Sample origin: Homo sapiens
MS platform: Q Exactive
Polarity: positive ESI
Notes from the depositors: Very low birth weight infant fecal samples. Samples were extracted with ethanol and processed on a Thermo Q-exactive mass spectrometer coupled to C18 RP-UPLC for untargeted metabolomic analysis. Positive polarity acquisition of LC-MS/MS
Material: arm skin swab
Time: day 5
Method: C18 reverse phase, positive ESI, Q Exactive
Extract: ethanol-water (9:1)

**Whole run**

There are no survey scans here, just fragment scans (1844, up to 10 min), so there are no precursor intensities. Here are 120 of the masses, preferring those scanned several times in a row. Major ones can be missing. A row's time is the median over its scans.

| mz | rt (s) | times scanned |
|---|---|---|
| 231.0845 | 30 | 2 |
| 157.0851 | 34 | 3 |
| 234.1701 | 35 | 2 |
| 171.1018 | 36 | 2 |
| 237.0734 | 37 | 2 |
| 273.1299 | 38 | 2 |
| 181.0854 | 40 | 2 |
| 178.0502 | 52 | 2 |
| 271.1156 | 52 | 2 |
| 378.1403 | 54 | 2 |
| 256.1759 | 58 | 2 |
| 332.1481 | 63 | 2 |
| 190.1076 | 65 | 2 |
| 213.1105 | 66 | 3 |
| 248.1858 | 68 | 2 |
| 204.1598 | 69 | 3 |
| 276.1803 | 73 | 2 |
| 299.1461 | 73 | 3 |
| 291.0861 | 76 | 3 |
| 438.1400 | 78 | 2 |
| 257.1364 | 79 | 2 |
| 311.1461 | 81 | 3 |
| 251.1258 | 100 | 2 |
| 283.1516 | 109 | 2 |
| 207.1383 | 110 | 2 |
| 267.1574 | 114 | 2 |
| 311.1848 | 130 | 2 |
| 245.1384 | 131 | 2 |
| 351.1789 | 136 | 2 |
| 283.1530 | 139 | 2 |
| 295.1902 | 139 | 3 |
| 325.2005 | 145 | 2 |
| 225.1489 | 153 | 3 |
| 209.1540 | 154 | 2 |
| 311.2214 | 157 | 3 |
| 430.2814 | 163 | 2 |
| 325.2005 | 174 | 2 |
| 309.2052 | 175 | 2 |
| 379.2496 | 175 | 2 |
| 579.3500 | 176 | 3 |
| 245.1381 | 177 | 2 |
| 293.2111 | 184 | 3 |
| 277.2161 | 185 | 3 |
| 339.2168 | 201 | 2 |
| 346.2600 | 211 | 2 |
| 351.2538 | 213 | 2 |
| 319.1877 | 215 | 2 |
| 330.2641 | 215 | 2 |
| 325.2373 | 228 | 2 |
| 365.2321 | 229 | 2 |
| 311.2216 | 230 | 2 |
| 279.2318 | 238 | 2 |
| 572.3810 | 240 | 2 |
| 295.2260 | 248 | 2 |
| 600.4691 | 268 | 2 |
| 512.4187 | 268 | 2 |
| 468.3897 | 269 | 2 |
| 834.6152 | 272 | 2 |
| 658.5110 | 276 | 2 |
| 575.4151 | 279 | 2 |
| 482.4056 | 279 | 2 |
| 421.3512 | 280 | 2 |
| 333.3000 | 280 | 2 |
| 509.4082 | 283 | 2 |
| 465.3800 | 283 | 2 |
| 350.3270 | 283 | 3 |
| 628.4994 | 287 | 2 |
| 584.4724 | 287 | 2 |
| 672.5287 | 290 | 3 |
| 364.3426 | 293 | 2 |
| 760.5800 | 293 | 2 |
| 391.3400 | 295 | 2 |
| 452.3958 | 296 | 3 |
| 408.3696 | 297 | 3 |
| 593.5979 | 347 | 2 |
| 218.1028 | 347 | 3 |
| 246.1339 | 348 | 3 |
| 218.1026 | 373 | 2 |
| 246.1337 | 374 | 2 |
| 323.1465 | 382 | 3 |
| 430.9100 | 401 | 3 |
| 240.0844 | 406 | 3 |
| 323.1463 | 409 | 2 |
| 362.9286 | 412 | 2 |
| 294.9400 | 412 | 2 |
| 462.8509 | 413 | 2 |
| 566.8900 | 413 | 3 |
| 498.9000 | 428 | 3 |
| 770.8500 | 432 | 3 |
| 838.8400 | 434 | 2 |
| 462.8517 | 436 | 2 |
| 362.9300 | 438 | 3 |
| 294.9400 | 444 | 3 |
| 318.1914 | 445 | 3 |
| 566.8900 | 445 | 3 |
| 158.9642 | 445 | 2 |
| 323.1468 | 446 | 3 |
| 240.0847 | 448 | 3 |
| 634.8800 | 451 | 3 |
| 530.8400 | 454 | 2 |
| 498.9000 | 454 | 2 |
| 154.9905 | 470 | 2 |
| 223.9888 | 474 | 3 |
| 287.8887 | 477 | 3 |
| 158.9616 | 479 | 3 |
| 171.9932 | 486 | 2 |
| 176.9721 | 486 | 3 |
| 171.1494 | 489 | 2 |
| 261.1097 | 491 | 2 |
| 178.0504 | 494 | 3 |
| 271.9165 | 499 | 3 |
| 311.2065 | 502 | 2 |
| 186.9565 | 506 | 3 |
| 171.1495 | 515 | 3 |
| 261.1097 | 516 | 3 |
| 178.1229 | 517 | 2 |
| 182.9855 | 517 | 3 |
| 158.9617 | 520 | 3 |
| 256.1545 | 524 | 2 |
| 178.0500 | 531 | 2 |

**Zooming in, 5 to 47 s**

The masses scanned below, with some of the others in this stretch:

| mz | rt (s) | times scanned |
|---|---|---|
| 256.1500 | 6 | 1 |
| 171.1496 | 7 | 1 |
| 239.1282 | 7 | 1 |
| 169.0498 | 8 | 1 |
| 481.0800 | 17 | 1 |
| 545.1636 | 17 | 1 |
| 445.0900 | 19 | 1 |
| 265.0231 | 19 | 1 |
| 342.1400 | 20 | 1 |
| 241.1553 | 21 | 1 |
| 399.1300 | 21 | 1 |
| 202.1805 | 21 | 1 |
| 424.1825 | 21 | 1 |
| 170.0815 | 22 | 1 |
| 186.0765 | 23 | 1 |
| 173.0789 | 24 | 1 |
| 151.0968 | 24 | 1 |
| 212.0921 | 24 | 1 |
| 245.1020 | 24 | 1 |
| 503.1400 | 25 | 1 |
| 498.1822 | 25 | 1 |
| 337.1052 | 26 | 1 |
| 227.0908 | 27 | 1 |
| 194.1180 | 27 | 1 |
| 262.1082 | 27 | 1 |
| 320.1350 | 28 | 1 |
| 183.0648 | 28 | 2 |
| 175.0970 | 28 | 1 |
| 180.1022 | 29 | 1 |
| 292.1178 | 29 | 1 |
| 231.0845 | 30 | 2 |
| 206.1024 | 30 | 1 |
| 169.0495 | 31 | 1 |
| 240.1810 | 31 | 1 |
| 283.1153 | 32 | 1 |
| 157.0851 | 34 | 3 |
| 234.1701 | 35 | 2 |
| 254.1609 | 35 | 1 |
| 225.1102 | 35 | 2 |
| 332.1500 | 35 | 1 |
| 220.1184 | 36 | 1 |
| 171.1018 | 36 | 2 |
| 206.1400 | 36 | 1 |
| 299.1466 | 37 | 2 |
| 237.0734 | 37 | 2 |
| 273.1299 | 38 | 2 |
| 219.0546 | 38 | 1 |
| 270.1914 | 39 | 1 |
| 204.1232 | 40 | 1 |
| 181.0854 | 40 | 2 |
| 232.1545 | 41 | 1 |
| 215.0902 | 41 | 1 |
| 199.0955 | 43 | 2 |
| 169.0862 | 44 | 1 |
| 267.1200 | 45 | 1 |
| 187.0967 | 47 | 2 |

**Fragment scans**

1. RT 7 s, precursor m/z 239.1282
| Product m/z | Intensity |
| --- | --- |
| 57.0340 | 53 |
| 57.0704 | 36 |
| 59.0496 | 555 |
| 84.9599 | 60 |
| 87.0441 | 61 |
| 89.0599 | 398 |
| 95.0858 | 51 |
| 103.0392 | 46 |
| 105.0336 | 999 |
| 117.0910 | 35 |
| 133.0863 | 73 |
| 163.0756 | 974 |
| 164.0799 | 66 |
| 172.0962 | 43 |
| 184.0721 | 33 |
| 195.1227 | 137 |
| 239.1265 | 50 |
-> Ion C13H19O4+, likely [M+H]+ of C13H18O4; structure open. (p = 0.96).
Peak formulas, by exact mass: 57.0340 C3H5O+ | 59.0496 C3H7O+ | 87.0441 C4H7O2+ | 89.0599 C4H9O2+ | 95.0858 C7H11+ | 103.0392 C4H7O3+ | 105.0336 C7H5O+ | 133.0863 C6H13O3+ | 163.0756 C10H11O2+ (C3H8O2 lost) | 239.1265 precursor
Candidates for C13H18O4 [M+H]+, with the chance of each: 2-[2-(2-methoxyethoxy)ethoxy]-1-phenylethanone, COCCOCCOCC(=O)c1ccccc1 14% | 1-(2-hydroxypropoxy)propan-2-yl benzoate, CC(O)COCC(C)OC(=O)c1ccccc1 9% | not listed 77%

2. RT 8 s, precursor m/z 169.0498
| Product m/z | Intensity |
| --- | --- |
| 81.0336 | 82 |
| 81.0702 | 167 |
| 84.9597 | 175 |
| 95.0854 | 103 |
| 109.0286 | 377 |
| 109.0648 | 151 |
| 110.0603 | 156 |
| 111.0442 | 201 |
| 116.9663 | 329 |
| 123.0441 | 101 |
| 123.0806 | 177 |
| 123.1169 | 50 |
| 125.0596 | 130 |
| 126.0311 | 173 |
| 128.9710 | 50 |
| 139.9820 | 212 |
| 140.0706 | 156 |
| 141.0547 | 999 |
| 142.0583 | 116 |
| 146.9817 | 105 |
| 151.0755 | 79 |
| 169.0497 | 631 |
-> Ion C8H9O4+, likely [M+H]+ of C8H8O4; structure open. (p = 0.94).
Peak formulas, by exact mass: 81.0336 C5H5O+ (C3H4O3 lost) | 81.0702 C6H9+ (C2O4 lost) | 109.0286 C6H5O2+ (C2H4O2 lost) | 111.0442 C6H7O2+ (C2H2O2 lost) | 123.0441 C7H7O2+ (CH2O2 lost) | 125.0596 C7H9O2+ (CO2 lost) | 126.0311 C6H6O3+• | 141.0547 C7H9O3+ (CO lost) | 169.0497 precursor
Candidates for C8H8O4 [M+H]+, with the chance of each: 2,6-Dimethoxyquinone, COC1=CC(=O)C=C(OC)C1=O 17% | 2,5-Dimethoxy-1,4-benzoquinone, COC1=CC(=O)C(OC)=CC1=O 10% | 4,5-dimethoxycyclohexa-3,5-diene-1,2-dione, COC1=CC(=O)C(=O)C=C1OC 4% | 3,5-dimethoxycyclohexa-3,5-diene-1,2-dione, COC1=CC(=O)C(=O)C(OC)=C1 4% | 2,3-Dimethoxy-1,4-benzoquinone, COC1=C(OC)C(=O)C=CC1=O 3% | not listed 62%

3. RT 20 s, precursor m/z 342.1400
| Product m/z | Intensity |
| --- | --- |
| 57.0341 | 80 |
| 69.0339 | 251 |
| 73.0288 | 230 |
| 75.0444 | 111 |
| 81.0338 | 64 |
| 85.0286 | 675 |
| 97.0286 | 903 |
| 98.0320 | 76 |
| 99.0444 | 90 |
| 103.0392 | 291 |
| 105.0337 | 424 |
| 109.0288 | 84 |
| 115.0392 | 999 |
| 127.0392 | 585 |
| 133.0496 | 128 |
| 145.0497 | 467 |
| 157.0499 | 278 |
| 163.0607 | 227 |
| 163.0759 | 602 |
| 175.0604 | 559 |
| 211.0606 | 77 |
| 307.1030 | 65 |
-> Ion C12H24NO10+, likely [M+NH4]+ of C12H20O10; structure open. (p = 0.97).
Peak formulas, by exact mass: 57.0341 C3H5O+ | 69.0339 C4H5O+ | 73.0288 C3H5O2+ | 75.0444 C3H7O2+ | 81.0338 C5H5O+ | 85.0286 C4H5O2+ | 97.0286 C5H5O2+ | 99.0444 C5H7O2+ | 103.0392 C4H7O3+ | 105.0337 C7H5O+ | 109.0288 C6H5O2+ | 115.0392 C5H7O3+ | 127.0392 C6H7O3+ | 133.0496 C5H9O4+ | 145.0497 C6H9O4+ | 157.0499 C7H9O4+ | 163.0607 C6H11O5+ | 163.0759 C10H11O2+ | 175.0604 C7H11O5+ | 211.0606 C10H11O5+ | 307.1030 C12H19O9+ (H2O + NH3 lost)

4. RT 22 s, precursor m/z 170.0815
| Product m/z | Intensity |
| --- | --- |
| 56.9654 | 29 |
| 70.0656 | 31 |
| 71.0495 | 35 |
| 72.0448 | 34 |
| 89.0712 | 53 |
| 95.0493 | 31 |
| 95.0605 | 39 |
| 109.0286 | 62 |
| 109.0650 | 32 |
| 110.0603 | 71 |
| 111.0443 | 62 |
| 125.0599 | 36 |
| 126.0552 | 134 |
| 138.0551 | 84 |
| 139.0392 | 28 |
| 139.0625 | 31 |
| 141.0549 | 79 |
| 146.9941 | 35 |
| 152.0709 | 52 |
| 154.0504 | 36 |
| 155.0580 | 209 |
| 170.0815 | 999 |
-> Composition C8H12NO3+; not identified further. (p = 1.00).
Peak formulas, by exact mass: 70.0656 C4H8N+ | 71.0495 C4H7O+ (C4H5NO2 lost) | 72.0448 C3H6NO+ (C5H6O2 lost) | 95.0493 C6H7O+ (C2H5NO2 lost) | 109.0286 C6H5O2+ (C2H7NO lost) | 109.0650 C7H9O+ (CH3NO2 lost) | 110.0603 C6H8NO+ (C2H4O2 lost) | 111.0443 C6H7O2+ (C2H5NO lost) | 125.0599 C7H9O2+ (CH3NO lost) | 126.0552 C6H8NO2+ (C2H4O lost) | 138.0551 C7H8NO2+ (CH4O lost) | 139.0392 C7H7O3+ (CH5N lost) | 139.0625 C7H9NO2+• | 141.0549 C7H9O3+ (CH3N lost) | 152.0709 C8H10NO2+ (H2O lost) | 154.0504 C7H8NO3+ (CH4 lost) | 155.0580 C7H9NO3+• | 170.0815 precursor

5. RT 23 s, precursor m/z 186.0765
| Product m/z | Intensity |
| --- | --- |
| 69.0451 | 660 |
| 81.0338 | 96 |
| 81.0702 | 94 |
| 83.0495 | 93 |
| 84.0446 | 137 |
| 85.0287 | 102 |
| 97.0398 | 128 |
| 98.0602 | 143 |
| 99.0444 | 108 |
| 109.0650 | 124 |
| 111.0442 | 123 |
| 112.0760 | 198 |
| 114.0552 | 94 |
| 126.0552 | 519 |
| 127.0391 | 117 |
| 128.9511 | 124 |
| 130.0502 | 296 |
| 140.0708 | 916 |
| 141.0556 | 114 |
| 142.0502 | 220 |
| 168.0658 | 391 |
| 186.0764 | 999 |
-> Composition C8H12NO4+; not identified further. (p = 1.00).
Peak formulas, by exact mass: 81.0338 C5H5O+ | 81.0702 C6H9+ | 83.0495 C5H7O+ | 84.0446 C4H6NO+ | 85.0287 C4H5O2+ | 98.0602 C5H8NO+ (C3H4O3 lost) | 99.0444 C5H7O2+ (C3H5NO2 lost) | 109.0650 C7H9O+ (CH3NO3 lost) | 111.0442 C6H7O2+ (C2H5NO2 lost) | 112.0760 C6H10NO+ (C2H2O3 lost) | 114.0552 C5H8NO2+ (C3H4O2 lost) | 126.0552 C6H8NO2+ (C2H4O2 lost) | 127.0391 C6H7O3+ (C2H5NO lost) | 130.0502 C5H8NO3+ (C3H4O lost) | 140.0708 C7H10NO2+ (CH2O2 lost) | 141.0556 C7H9O3+ (CH3NO lost) | 142.0502 C6H8NO3+ (C2H4O lost) | 168.0658 C8H10NO3+ (H2O lost) | 186.0764 precursor

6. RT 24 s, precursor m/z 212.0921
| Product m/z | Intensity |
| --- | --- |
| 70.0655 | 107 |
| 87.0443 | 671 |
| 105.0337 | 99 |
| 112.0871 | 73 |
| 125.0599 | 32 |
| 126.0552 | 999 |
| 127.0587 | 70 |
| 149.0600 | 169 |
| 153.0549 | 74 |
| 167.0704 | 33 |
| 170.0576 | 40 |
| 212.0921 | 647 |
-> Composition C10H14NO4+; not identified further. (p = 0.99).
Peak formulas, by exact mass: 70.0655 C4H8N+ | 87.0443 C4H7O2+ | 105.0337 C7H5O+ | 126.0552 C6H8NO2+ (C4H6O2 lost) | 149.0600 C9H9O2+ (CH5NO2 lost) | 153.0549 C8H9O3+ (C2H5NO lost) | 212.0921 precursor
Candidates for C10H13NO4 [M+H]+, with the chance of each: 4-(3-hydroxy-2-methyl-4-oxo-1-pyridinyl)butanoic acid, Cc1c(O)c(=O)ccn1CCCC(=O)O 27% | not listed 73%

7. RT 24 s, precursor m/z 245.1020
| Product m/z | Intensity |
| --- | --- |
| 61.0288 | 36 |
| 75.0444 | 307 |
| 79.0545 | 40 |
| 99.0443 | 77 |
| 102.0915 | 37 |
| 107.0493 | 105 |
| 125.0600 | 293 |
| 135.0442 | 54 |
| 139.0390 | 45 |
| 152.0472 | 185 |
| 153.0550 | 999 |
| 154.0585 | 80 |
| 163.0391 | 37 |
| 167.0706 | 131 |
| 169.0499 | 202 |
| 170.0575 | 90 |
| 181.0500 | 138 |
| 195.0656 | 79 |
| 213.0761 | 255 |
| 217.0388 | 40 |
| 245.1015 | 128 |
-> Ion C11H17O6+, likely [M+H]+ of C11H16O6; structure open. (p = 0.96).
Peak formulas, by exact mass: 75.0444 C3H7O2+ | 79.0545 C6H7+ | 99.0443 C5H7O2+ | 107.0493 C7H7O+ | 125.0600 C7H9O2+ | 135.0442 C8H7O2+ | 139.0390 C7H7O3+ | 152.0472 C8H8O3+• | 153.0550 C8H9O3+ (C3H8O3 lost) | 167.0706 C9H11O3+ (C2H6O3 lost) | 169.0499 C8H9O4+ (C3H8O2 lost) | 181.0500 C9H9O4+ | 195.0656 C10H11O4+ | 213.0761 C10H13O5+ (CH4O lost) | 245.1015 precursor

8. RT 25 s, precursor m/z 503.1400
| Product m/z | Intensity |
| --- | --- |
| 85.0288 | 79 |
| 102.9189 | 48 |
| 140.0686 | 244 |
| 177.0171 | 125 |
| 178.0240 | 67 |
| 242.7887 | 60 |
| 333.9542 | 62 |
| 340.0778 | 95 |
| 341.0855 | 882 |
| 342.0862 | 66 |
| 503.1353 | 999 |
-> Ion C19H28NaO14+, likely [M+Na]+ of C19H28O14; structure open. (p = 0.95).
Peak formulas, by exact mass: 85.0288 C4H5O2+ | 177.0171 C7H6NaO4+ | 340.0778 C13H17NaO9+• | 341.0855 C13H18NaO9+ | 503.1353 precursor
Candidates for C19H28O14 [M+Na]+, with the chance of each: COc1cc(O)cc(OC2OC(CO)C(O)C(O)C2O)c1OC1OC(CO)C(O)C(O)C1O (in silico) 11% | COc1c(OC2OC(CO)C(O)C(O)C2O)ccc(OC2OC(CO)C(O)C(O)C2O)c1O (in silico) 4% | COc1cc(OC2OC(CO)C(O)C(O)C2O)cc(O)c1OC1OC(CO)C(O)C(O)C1O (in silico) 4% | not listed 81%

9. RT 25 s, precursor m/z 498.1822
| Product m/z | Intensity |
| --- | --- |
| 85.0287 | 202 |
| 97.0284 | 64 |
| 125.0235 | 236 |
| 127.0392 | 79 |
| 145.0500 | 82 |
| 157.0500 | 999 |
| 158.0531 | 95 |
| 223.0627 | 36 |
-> Appears at about the same time as scan 8, and the two masses fit one molecule, C19H28O14, as [M+Na]+ there and [M+NH4]+ here. That would make the ion C19H32NO14+.
Peak formulas, by exact mass: 85.0287 C4H5O2+ | 97.0284 C5H5O2+ | 125.0235 C6H5O3+ | 127.0392 C6H7O3+ | 145.0500 C6H9O4+ | 157.0500 C7H9O4+
Candidates for C19H28O14 [M+NH4]+, with the chance of each: COc1cc(OC2OC(COC3OC(CO)C(O)C(O)C3O)C(O)C(O)C2O)cc(O)c1O (in silico) 9% | COc1c(O)cc(OC2OC(COC3OC(CO)C(O)C(O)C3O)C(O)C(O)C2O)cc1O (in silico) 4% | not listed 87%

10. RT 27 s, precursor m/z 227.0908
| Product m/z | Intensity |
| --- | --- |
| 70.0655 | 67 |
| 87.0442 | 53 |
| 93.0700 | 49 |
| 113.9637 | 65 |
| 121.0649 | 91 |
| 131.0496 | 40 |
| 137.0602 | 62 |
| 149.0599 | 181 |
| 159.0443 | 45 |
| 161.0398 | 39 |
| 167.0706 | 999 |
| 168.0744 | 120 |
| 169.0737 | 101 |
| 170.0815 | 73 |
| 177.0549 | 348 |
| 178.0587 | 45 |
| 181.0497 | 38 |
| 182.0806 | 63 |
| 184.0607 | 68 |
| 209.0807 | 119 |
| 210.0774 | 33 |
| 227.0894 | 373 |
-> Ion C11H15O5+, likely [M+H]+ of C11H14O5; structure open. (p = 0.96).
Peak formulas, by exact mass: 87.0442 C4H7O2+ | 93.0700 C7H9+ | 121.0649 C8H9O+ | 131.0496 C9H7O+ | 137.0602 C8H9O2+ (C3H6O3 lost) | 149.0599 C9H9O2+ (C2H6O3 lost) | 159.0443 C10H7O2+ | 167.0706 C9H11O3+ (C2H4O2 lost) | 177.0549 C10H9O3+ | 209.0807 C11H13O4+ (H2O lost) | 227.0894 precursor

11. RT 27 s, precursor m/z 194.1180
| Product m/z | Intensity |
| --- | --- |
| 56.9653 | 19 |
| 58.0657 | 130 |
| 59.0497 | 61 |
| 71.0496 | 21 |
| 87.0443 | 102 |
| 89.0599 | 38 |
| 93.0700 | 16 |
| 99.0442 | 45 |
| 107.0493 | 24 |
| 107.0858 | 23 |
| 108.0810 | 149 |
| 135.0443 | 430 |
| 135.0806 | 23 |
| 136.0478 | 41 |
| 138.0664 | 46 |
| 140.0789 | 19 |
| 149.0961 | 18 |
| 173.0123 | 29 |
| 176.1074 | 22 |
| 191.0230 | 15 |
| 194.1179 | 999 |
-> Composition C11H16NO2+; not identified further. (p = 0.98).
Peak formulas, by exact mass: 58.0657 C3H8N+ | 59.0497 C3H7O+ | 71.0496 C4H7O+ | 87.0443 C4H7O2+ | 99.0442 C5H7O2+ (C6H9N lost) | 107.0493 C7H7O+ (C4H9NO lost) | 107.0858 C8H11+ (C3H5NO2 lost) | 108.0810 C7H10N+ (C4H6O2 lost) | 135.0443 C8H7O2+ (C3H9N lost) | 135.0806 C9H11O+ (C2H5NO lost) | 149.0961 C10H13O+ (CH3NO lost) | 176.1074 C11H14NO+ (H2O lost) | 194.1179 precursor

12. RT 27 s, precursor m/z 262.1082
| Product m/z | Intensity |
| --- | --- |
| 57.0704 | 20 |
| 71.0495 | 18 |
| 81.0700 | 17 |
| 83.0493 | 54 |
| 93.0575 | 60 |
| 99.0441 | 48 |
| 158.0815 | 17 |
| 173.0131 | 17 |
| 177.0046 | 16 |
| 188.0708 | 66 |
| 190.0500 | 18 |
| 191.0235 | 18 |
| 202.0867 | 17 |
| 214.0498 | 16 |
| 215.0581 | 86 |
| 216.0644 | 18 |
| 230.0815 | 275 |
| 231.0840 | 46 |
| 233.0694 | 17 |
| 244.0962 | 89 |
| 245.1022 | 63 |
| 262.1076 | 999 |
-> Ion C14H16NO4+, likely [M+H]+ of C14H15NO4; structure open. (p = 0.76).
Peak formulas, by exact mass: 57.0704 C4H9+ | 71.0495 C4H7O+ | 81.0700 C6H9+ | 83.0493 C5H7O+ | 93.0575 C6H7N+• | 99.0441 C5H7O2+ | 158.0815 C7H12NO3+ | 188.0708 C11H10NO2+ (C3H6O2 lost) | 190.0500 C10H8NO3+ (C4H8O lost) | 202.0867 C12H12NO2+ (C2H4O2 lost) | 214.0498 C12H8NO3+ | 215.0581 C12H9NO3+• | 230.0815 C13H12NO3+ (CH4O lost) | 244.0962 C14H14NO3+ (H2O lost) | 262.1076 precursor

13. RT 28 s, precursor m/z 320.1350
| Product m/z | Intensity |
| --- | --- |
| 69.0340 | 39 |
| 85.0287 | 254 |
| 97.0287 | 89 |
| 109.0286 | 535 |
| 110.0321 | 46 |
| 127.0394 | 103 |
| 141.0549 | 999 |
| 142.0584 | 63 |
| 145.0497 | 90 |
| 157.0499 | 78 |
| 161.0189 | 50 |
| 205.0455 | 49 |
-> Ion C13H22NO8+, likely [M+NH4]+ of C13H18O8; structure open. (p = 1.00).
Peak formulas, by exact mass: 85.0287 C4H5O2+ | 97.0287 C5H5O2+ | 109.0286 C6H5O2+ | 127.0394 C6H7O3+ | 141.0549 C7H9O3+ | 145.0497 C6H9O4+ | 157.0499 C7H9O4+
Candidates for C13H18O8 [M+NH4]+, with the chance of each: Methoxybenzenediol + O-Hex, COc1cc(O)ccc1OC1OC(CO)C(O)C(O)C1O 26% | COc1cc(O)cc(OC2OC(CO)C(O)C(O)C2O)c1 13% | Tachioside, COc1cc(OC2OC(CO)C(O)C(O)C2O)ccc1O 12% | COc1ccc(O)c(OC2OC(CO)C(O)C(O)C2O)c1 7% | COc1c(O)cccc1OC1OC(CO)C(O)C(O)C1O 6% | not listed 36%

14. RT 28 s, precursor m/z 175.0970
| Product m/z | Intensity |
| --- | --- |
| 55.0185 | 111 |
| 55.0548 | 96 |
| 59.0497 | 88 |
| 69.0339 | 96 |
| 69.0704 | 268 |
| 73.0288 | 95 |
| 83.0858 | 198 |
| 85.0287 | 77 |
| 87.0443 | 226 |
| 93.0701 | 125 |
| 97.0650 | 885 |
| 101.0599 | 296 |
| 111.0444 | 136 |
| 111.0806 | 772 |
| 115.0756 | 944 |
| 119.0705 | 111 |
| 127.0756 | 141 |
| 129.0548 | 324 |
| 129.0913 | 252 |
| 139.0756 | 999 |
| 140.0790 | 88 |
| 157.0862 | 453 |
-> Ion C8H15O4+, likely [M+H]+ of C8H14O4; structure open. (p = 0.92).
Peak formulas, by exact mass: 55.0185 C3H3O+ | 55.0548 C4H7+ | 59.0497 C3H7O+ | 69.0339 C4H5O+ | 69.0704 C5H9+ | 73.0288 C3H5O2+ | 83.0858 C6H11+ (C2H4O4 lost) | 85.0287 C4H5O2+ (C4H10O2 lost) | 87.0443 C4H7O2+ (C4H8O2 lost) | 93.0701 C7H9+ | 97.0650 C6H9O+ (C2H6O3 lost) | 101.0599 C5H9O2+ (C3H6O2 lost) | 111.0444 C6H7O2+ | 111.0806 C7H11O+ (CH2O2 + H2O lost) | 115.0756 C6H11O2+ (C2H4O2 lost) | 119.0705 C5H11O3+ (C3H4O lost) | 127.0756 C7H11O2+ (CH4O2 lost) | 129.0548 C6H9O3+ (C2H6O lost) | 129.0913 C7H13O2+ (CH2O2 lost) | 139.0756 C8H11O2+ (2 H2O lost) | 157.0862 C8H13O3+ (H2O lost)

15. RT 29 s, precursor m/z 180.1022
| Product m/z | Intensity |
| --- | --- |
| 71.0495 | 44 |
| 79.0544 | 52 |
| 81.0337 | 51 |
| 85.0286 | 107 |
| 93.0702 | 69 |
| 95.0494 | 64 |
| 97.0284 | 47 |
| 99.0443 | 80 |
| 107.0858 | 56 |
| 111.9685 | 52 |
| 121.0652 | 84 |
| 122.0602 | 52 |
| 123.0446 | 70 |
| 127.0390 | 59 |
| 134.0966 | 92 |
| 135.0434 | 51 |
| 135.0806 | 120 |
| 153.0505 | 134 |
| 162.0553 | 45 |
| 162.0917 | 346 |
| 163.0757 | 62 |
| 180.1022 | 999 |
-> Composition C10H14NO2+; not identified further. (p = 0.99).
Peak formulas, by exact mass: 71.0495 C4H7O+ | 79.0544 C6H7+ | 81.0337 C5H5O+ (C5H9NO lost) | 85.0286 C4H5O2+ (C6H9N lost) | 93.0702 C7H9+ (C3H5NO2 lost) | 95.0494 C6H7O+ (C4H7NO lost) | 97.0284 C5H5O2+ (C5H9N lost) | 99.0443 C5H7O2+ (C5H7N lost) | 107.0858 C8H11+ (C2H3NO2 lost) | 121.0652 C8H9O+ (C2H5NO lost) | 122.0602 C7H8NO+ (C3H6O lost) | 123.0446 C7H7O2+ (C3H7N lost) | 134.0966 C9H12N+ (CH2O2 lost) | 135.0434 C8H7O2+ (C2H7N lost) | 135.0806 C9H11O+ (CH3NO lost) | 162.0917 C10H12NO+ (H2O lost) | 163.0757 C10H11O2+ (NH3 lost) | 180.1022 precursor

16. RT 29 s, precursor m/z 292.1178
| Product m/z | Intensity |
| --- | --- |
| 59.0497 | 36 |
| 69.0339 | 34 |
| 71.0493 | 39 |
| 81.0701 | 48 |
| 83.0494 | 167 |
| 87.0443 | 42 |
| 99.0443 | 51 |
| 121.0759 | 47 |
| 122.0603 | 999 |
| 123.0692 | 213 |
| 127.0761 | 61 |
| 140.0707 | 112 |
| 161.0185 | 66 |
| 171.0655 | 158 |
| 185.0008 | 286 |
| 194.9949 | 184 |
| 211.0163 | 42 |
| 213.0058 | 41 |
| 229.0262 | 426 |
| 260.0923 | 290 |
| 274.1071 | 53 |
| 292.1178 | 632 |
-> Tentative composition C15H18NO5+. This scan alone may not settle the call. (p = 0.76).
Peak formulas, by exact mass: 81.0701 C6H9+ | 83.0494 C5H7O+ | 87.0443 C4H7O2+ | 99.0443 C5H7O2+ | 122.0603 C7H8NO+ | 127.0761 C7H11O2+ | 140.0707 C7H10NO2+ | 171.0655 C8H11O4+ | 260.0923 C14H14NO4+ (CH4O lost) | 274.1071 C15H16NO4+ (H2O lost) | 292.1178 precursor

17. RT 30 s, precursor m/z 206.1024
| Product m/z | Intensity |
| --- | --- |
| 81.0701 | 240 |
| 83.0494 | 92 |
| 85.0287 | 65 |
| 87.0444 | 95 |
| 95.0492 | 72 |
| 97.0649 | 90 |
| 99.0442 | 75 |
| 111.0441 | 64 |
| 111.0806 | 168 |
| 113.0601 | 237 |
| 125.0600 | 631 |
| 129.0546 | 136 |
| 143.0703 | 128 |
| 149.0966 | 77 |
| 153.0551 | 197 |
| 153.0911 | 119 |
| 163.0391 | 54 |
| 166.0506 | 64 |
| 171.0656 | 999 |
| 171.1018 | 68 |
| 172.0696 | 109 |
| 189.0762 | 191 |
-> Ion C8H16NO5+, likely [M+NH4]+ of C8H12O5; structure open. (p = 0.97).
Peak formulas, by exact mass: 81.0701 C6H9+ | 83.0494 C5H7O+ | 85.0287 C4H5O2+ | 87.0444 C4H7O2+ | 95.0492 C6H7O+ | 97.0649 C6H9O+ | 99.0442 C5H7O2+ | 111.0441 C6H7O2+ | 111.0806 C7H11O+ (CH5NO4 lost) | 113.0601 C6H9O2+ (C2H7NO3 lost) | 125.0600 C7H9O2+ | 129.0546 C6H9O3+ (C2H7NO2 lost) | 143.0703 C7H11O3+ (CH5NO2 lost) | 153.0551 C8H9O3+ (2 H2O + NH3 lost) | 171.0656 C8H11O4+ (H2O + NH3 lost) | 189.0762 C8H13O5+ (NH3 lost)

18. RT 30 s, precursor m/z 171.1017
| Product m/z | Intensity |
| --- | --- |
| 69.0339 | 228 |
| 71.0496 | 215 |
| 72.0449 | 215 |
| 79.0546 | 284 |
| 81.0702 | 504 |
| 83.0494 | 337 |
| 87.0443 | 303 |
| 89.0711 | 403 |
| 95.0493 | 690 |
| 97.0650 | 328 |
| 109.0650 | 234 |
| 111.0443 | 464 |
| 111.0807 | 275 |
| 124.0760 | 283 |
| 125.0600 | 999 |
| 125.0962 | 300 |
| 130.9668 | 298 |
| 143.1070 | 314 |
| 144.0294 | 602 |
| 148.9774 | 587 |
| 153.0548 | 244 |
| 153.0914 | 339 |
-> Ion C9H15O3+, likely [M+H]+ of C9H14O3; structure open. (p = 0.91).
Peak formulas, by exact mass: 69.0339 C4H5O+ | 71.0496 C4H7O+ | 79.0546 C6H7+ (C3H8O3 lost) | 81.0702 C6H9+ (C3H6O3 lost) | 83.0494 C5H7O+ (C4H8O2 lost) | 87.0443 C4H7O2+ (C5H8O lost) | 95.0493 C6H7O+ (C3H8O2 lost) | 97.0650 C6H9O+ (C3H6O2 lost) | 109.0650 C7H9O+ (C2H6O2 lost) | 111.0443 C6H7O2+ (C3H8O lost) | 111.0807 C7H11O+ (C2H4O2 lost) | 125.0600 C7H9O2+ (C2H6O lost) | 125.0962 C8H13O+ (CH2O2 lost) | 143.1070 C8H15O2+ (CO lost) | 153.0914 C9H13O2+ (H2O lost)

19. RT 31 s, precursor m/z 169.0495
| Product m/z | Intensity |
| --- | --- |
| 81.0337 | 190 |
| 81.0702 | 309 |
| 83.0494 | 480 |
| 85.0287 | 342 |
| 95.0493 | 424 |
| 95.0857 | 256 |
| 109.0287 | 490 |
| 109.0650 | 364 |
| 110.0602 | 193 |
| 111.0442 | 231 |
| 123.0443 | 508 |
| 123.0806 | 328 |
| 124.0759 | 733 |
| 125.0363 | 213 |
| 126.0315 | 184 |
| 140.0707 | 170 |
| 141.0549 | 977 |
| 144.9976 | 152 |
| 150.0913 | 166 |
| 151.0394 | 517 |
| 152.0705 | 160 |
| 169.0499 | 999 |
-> Composition C8H9O4+; not identified further. (p = 1.00).
Peak formulas, by exact mass: 81.0337 C5H5O+ (C3H4O3 lost) | 81.0702 C6H9+ (C2O4 lost) | 83.0494 C5H7O+ (C3H2O3 lost) | 85.0287 C4H5O2+ (C4H4O2 lost) | 95.0493 C6H7O+ (C2H2O3 lost) | 109.0287 C6H5O2+ (C2H4O2 lost) | 111.0442 C6H7O2+ (C2H2O2 lost) | 123.0443 C7H7O2+ (CH2O2 lost) | 126.0315 C6H6O3+• | 141.0549 C7H9O3+ (CO lost) | 151.0394 C8H7O3+ (H2O lost) | 169.0499 precursor
Candidates for C8H8O4 [M+H]+, with the chance of each: Norcantharidin, O=C1OC(=O)C2C3CCC(O3)C12 24% | 3-(4-methyl-2,5-dioxofuran-3-yl)propanal, CC1=C(CCC=O)C(=O)OC1=O 6% | 2-hydroxy-5-methoxy-3-methylcyclohexa-2,5-diene-1,4-dione, COC1=CC(=O)C(O)=C(C)C1=O 4% | not listed 66%

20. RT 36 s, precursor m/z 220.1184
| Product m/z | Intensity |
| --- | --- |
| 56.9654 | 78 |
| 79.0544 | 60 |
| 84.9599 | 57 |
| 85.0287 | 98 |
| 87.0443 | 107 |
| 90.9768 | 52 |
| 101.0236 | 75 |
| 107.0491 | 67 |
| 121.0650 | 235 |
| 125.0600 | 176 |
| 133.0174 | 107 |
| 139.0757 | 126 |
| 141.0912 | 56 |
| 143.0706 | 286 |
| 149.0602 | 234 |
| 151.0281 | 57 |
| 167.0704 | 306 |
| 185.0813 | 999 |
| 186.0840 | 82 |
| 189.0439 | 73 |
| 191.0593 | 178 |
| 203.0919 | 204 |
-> Ion C9H18NO5+, likely [M+NH4]+ of C9H14O5; structure open. (p = 0.97).
Peak formulas, by exact mass: 79.0544 C6H7+ | 85.0287 C4H5O2+ | 87.0443 C4H7O2+ | 101.0236 C4H5O3+ | 107.0491 C7H7O+ | 121.0650 C8H9O+ | 125.0600 C7H9O2+ | 139.0757 C8H11O2+ | 141.0912 C8H13O2+ (CH5NO3 lost) | 143.0706 C7H11O3+ (C2H7NO2 lost) | 149.0602 C9H9O2+ | 167.0704 C9H11O3+ (2 H2O + NH3 lost) | 185.0813 C9H13O4+ (H2O + NH3 lost) | 203.0919 C9H15O5+ (NH3 lost)
Candidates for C9H14O5 [M+NH4]+, with the chance of each: 3-hydroxy-4-(6-oxooxan-2-yl)butanoic acid, O=C(O)CC(O)CC1CCCC(=O)O1 4% | 4-oxononanedioic acid, O=C(O)CCCCC(=O)CCC(=O)O 4% | O=C(O)CCC1CCC(CC(=O)O)O1 (in silico) 3% | not listed 89%

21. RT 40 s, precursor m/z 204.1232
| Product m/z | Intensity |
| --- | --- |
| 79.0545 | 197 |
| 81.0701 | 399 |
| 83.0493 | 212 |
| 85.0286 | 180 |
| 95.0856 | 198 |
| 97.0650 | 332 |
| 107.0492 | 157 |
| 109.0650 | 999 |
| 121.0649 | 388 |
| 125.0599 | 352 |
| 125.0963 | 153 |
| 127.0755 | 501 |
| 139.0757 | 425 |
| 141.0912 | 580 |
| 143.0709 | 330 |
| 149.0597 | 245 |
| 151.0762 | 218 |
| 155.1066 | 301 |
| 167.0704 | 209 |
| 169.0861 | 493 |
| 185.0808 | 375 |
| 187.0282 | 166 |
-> Ion C9H18NO4+, likely [M+NH4]+ of C9H14O4; structure open. (p = 0.93).
Peak formulas, by exact mass: 79.0545 C6H7+ | 81.0701 C6H9+ | 83.0493 C5H7O+ | 85.0286 C4H5O2+ | 95.0856 C7H11+ | 97.0650 C6H9O+ | 107.0492 C7H7O+ | 109.0650 C7H9O+ | 121.0649 C8H9O+ | 125.0599 C7H9O2+ | 125.0963 C8H13O+ (CH5NO3 lost) | 127.0755 C7H11O2+ (C2H7NO2 lost) | 139.0757 C8H11O2+ | 141.0912 C8H13O2+ (CH5NO2 lost) | 143.0709 C7H11O3+ (C2H7NO lost) | 151.0762 C9H11O2+ (2 H2O + NH3 lost) | 169.0861 C9H13O3+ (H2O + NH3 lost)

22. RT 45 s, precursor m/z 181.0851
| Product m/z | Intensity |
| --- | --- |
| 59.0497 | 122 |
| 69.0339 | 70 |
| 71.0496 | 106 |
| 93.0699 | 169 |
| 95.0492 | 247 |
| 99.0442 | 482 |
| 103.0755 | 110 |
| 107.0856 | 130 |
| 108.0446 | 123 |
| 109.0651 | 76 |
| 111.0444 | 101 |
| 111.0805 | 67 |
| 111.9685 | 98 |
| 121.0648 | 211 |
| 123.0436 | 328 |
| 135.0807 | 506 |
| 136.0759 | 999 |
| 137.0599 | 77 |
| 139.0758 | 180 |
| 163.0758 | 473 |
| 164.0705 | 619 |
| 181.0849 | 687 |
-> Tentative composition C10H13O3+. This scan alone may not settle the call. (p = 0.86).
Peak formulas, by exact mass: 59.0497 C3H7O+ | 69.0339 C4H5O+ | 71.0496 C4H7O+ | 93.0699 C7H9+ (C3H4O3 lost) | 95.0492 C6H7O+ (C4H6O2 lost) | 99.0442 C5H7O2+ (C5H6O lost) | 107.0856 C8H11+ (C2H2O3 lost) | 109.0651 C7H9O+ (C3H4O2 lost) | 111.0444 C6H7O2+ (C4H6O lost) | 111.0805 C7H11O+ (C3H2O2 lost) | 121.0648 C8H9O+ (C2H4O2 lost) | 123.0436 C7H7O2+ (C3H6O lost) | 135.0807 C9H11O+ (CH2O2 lost) | 137.0599 C8H9O2+ (C2H4O lost) | 139.0758 C8H11O2+ (C2H2O lost) | 163.0758 C10H11O2+ (H2O lost) | 181.0849 precursor

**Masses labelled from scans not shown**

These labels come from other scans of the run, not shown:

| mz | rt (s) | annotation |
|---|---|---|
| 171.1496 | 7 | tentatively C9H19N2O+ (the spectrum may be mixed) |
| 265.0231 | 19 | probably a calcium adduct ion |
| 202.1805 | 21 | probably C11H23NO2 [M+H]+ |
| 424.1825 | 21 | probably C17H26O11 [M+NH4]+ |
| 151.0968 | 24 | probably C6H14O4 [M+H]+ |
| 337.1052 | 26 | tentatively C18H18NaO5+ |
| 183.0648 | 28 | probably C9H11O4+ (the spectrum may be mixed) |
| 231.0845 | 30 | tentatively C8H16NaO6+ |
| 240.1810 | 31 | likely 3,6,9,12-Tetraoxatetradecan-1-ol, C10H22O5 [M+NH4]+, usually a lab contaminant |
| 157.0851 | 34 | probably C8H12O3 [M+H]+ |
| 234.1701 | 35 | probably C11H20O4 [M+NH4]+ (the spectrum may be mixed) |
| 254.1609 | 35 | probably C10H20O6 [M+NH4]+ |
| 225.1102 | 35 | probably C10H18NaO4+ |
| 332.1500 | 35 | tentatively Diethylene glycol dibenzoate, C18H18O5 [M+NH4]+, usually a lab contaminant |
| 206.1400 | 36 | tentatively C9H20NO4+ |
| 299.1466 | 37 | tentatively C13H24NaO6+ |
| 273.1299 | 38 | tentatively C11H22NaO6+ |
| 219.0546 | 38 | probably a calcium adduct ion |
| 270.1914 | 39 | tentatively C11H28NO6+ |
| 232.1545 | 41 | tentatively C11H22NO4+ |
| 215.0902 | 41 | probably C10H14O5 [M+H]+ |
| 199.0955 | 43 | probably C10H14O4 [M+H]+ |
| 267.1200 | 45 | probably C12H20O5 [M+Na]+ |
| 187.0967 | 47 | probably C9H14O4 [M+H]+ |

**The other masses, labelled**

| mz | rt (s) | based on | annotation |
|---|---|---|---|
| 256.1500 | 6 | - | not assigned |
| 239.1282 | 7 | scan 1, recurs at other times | probably C13H18O4 [M+H]+ (perhaps background, or a peak's tail) |
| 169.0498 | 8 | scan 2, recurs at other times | probably C8H8O4 [M+H]+ (perhaps background, or a peak's tail) |
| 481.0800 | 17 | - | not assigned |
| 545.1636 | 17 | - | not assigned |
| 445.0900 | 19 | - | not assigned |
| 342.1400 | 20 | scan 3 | probably C12H20O10 [M+NH4]+ |
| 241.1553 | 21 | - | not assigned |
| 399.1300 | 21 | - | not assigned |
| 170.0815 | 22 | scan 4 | C8H12NO3+ |
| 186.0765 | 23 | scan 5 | C8H12NO4+ |
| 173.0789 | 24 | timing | probably [M+Na]+ of the molecule that gives 151.0968 (C6H14O4) |
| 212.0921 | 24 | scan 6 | C10H14NO4+ |
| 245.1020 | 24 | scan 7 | probably C11H16O6 [M+H]+ |
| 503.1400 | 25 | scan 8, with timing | probably [M+Na]+ of the molecule that gives 498.1822 (C19H28O14) |
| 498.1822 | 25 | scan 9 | probably C19H28O14 [M+NH4]+ |
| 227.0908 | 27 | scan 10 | probably C11H14O5 [M+H]+ |
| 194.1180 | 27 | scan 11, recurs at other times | C11H16NO2+ (perhaps background, or a peak's tail) |
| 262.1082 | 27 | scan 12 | probably C14H15NO4 [M+H]+ |
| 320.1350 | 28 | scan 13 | probably C13H18O8 [M+NH4]+ |
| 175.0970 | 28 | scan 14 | probably C8H14O4 [M+H]+ |
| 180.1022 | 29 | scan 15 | C10H14NO2+ |
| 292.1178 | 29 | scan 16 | tentatively C15H18NO5+ |
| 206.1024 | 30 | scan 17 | probably C8H12O5 [M+NH4]+ |
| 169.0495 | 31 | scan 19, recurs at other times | C8H9O4+ (perhaps background, or a peak's tail) |
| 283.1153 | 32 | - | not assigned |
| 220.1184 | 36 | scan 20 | probably C9H14O5 [M+NH4]+ |
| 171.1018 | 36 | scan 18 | probably C9H14O3 [M+H]+ |
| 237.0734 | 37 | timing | probably [M+Na]+ of the molecule that gives 215.0902 (C10H14O5) |
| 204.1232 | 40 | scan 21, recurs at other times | probably C9H14O4 [M+NH4]+ (perhaps background, or a peak's tail) |
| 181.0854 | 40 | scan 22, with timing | probably [M+H-H2O]+ of the molecule that gives 199.0955 (C10H14O4) |
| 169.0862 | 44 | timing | probably [M+H-H2O]+ of the molecule that gives 187.0967 (C9H14O4) |

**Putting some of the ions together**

- At 24 s, 2 masses probably come from one molecule, C6H14O4: 151.0968 [M+H]+ and 173.0789 [M+Na]+.
- At 25 s, 2 masses probably come from one molecule, C19H28O14: 498.1822 [M+NH4]+ and 503.1400 [M+Na]+.
- At 41 s, 2 masses probably come from one molecule, C10H14O5: 215.0902 [M+H]+ and 237.0734 [M+Na]+.
- At 43 s, 2 masses probably come from one molecule, C10H14O4: 199.0955 [M+H]+ and 181.0854 [M+H-H2O]+.
- At 47 s, 2 masses probably come from one molecule, C9H14O4: 187.0967 [M+H]+ and 169.0862 [M+H-H2O]+.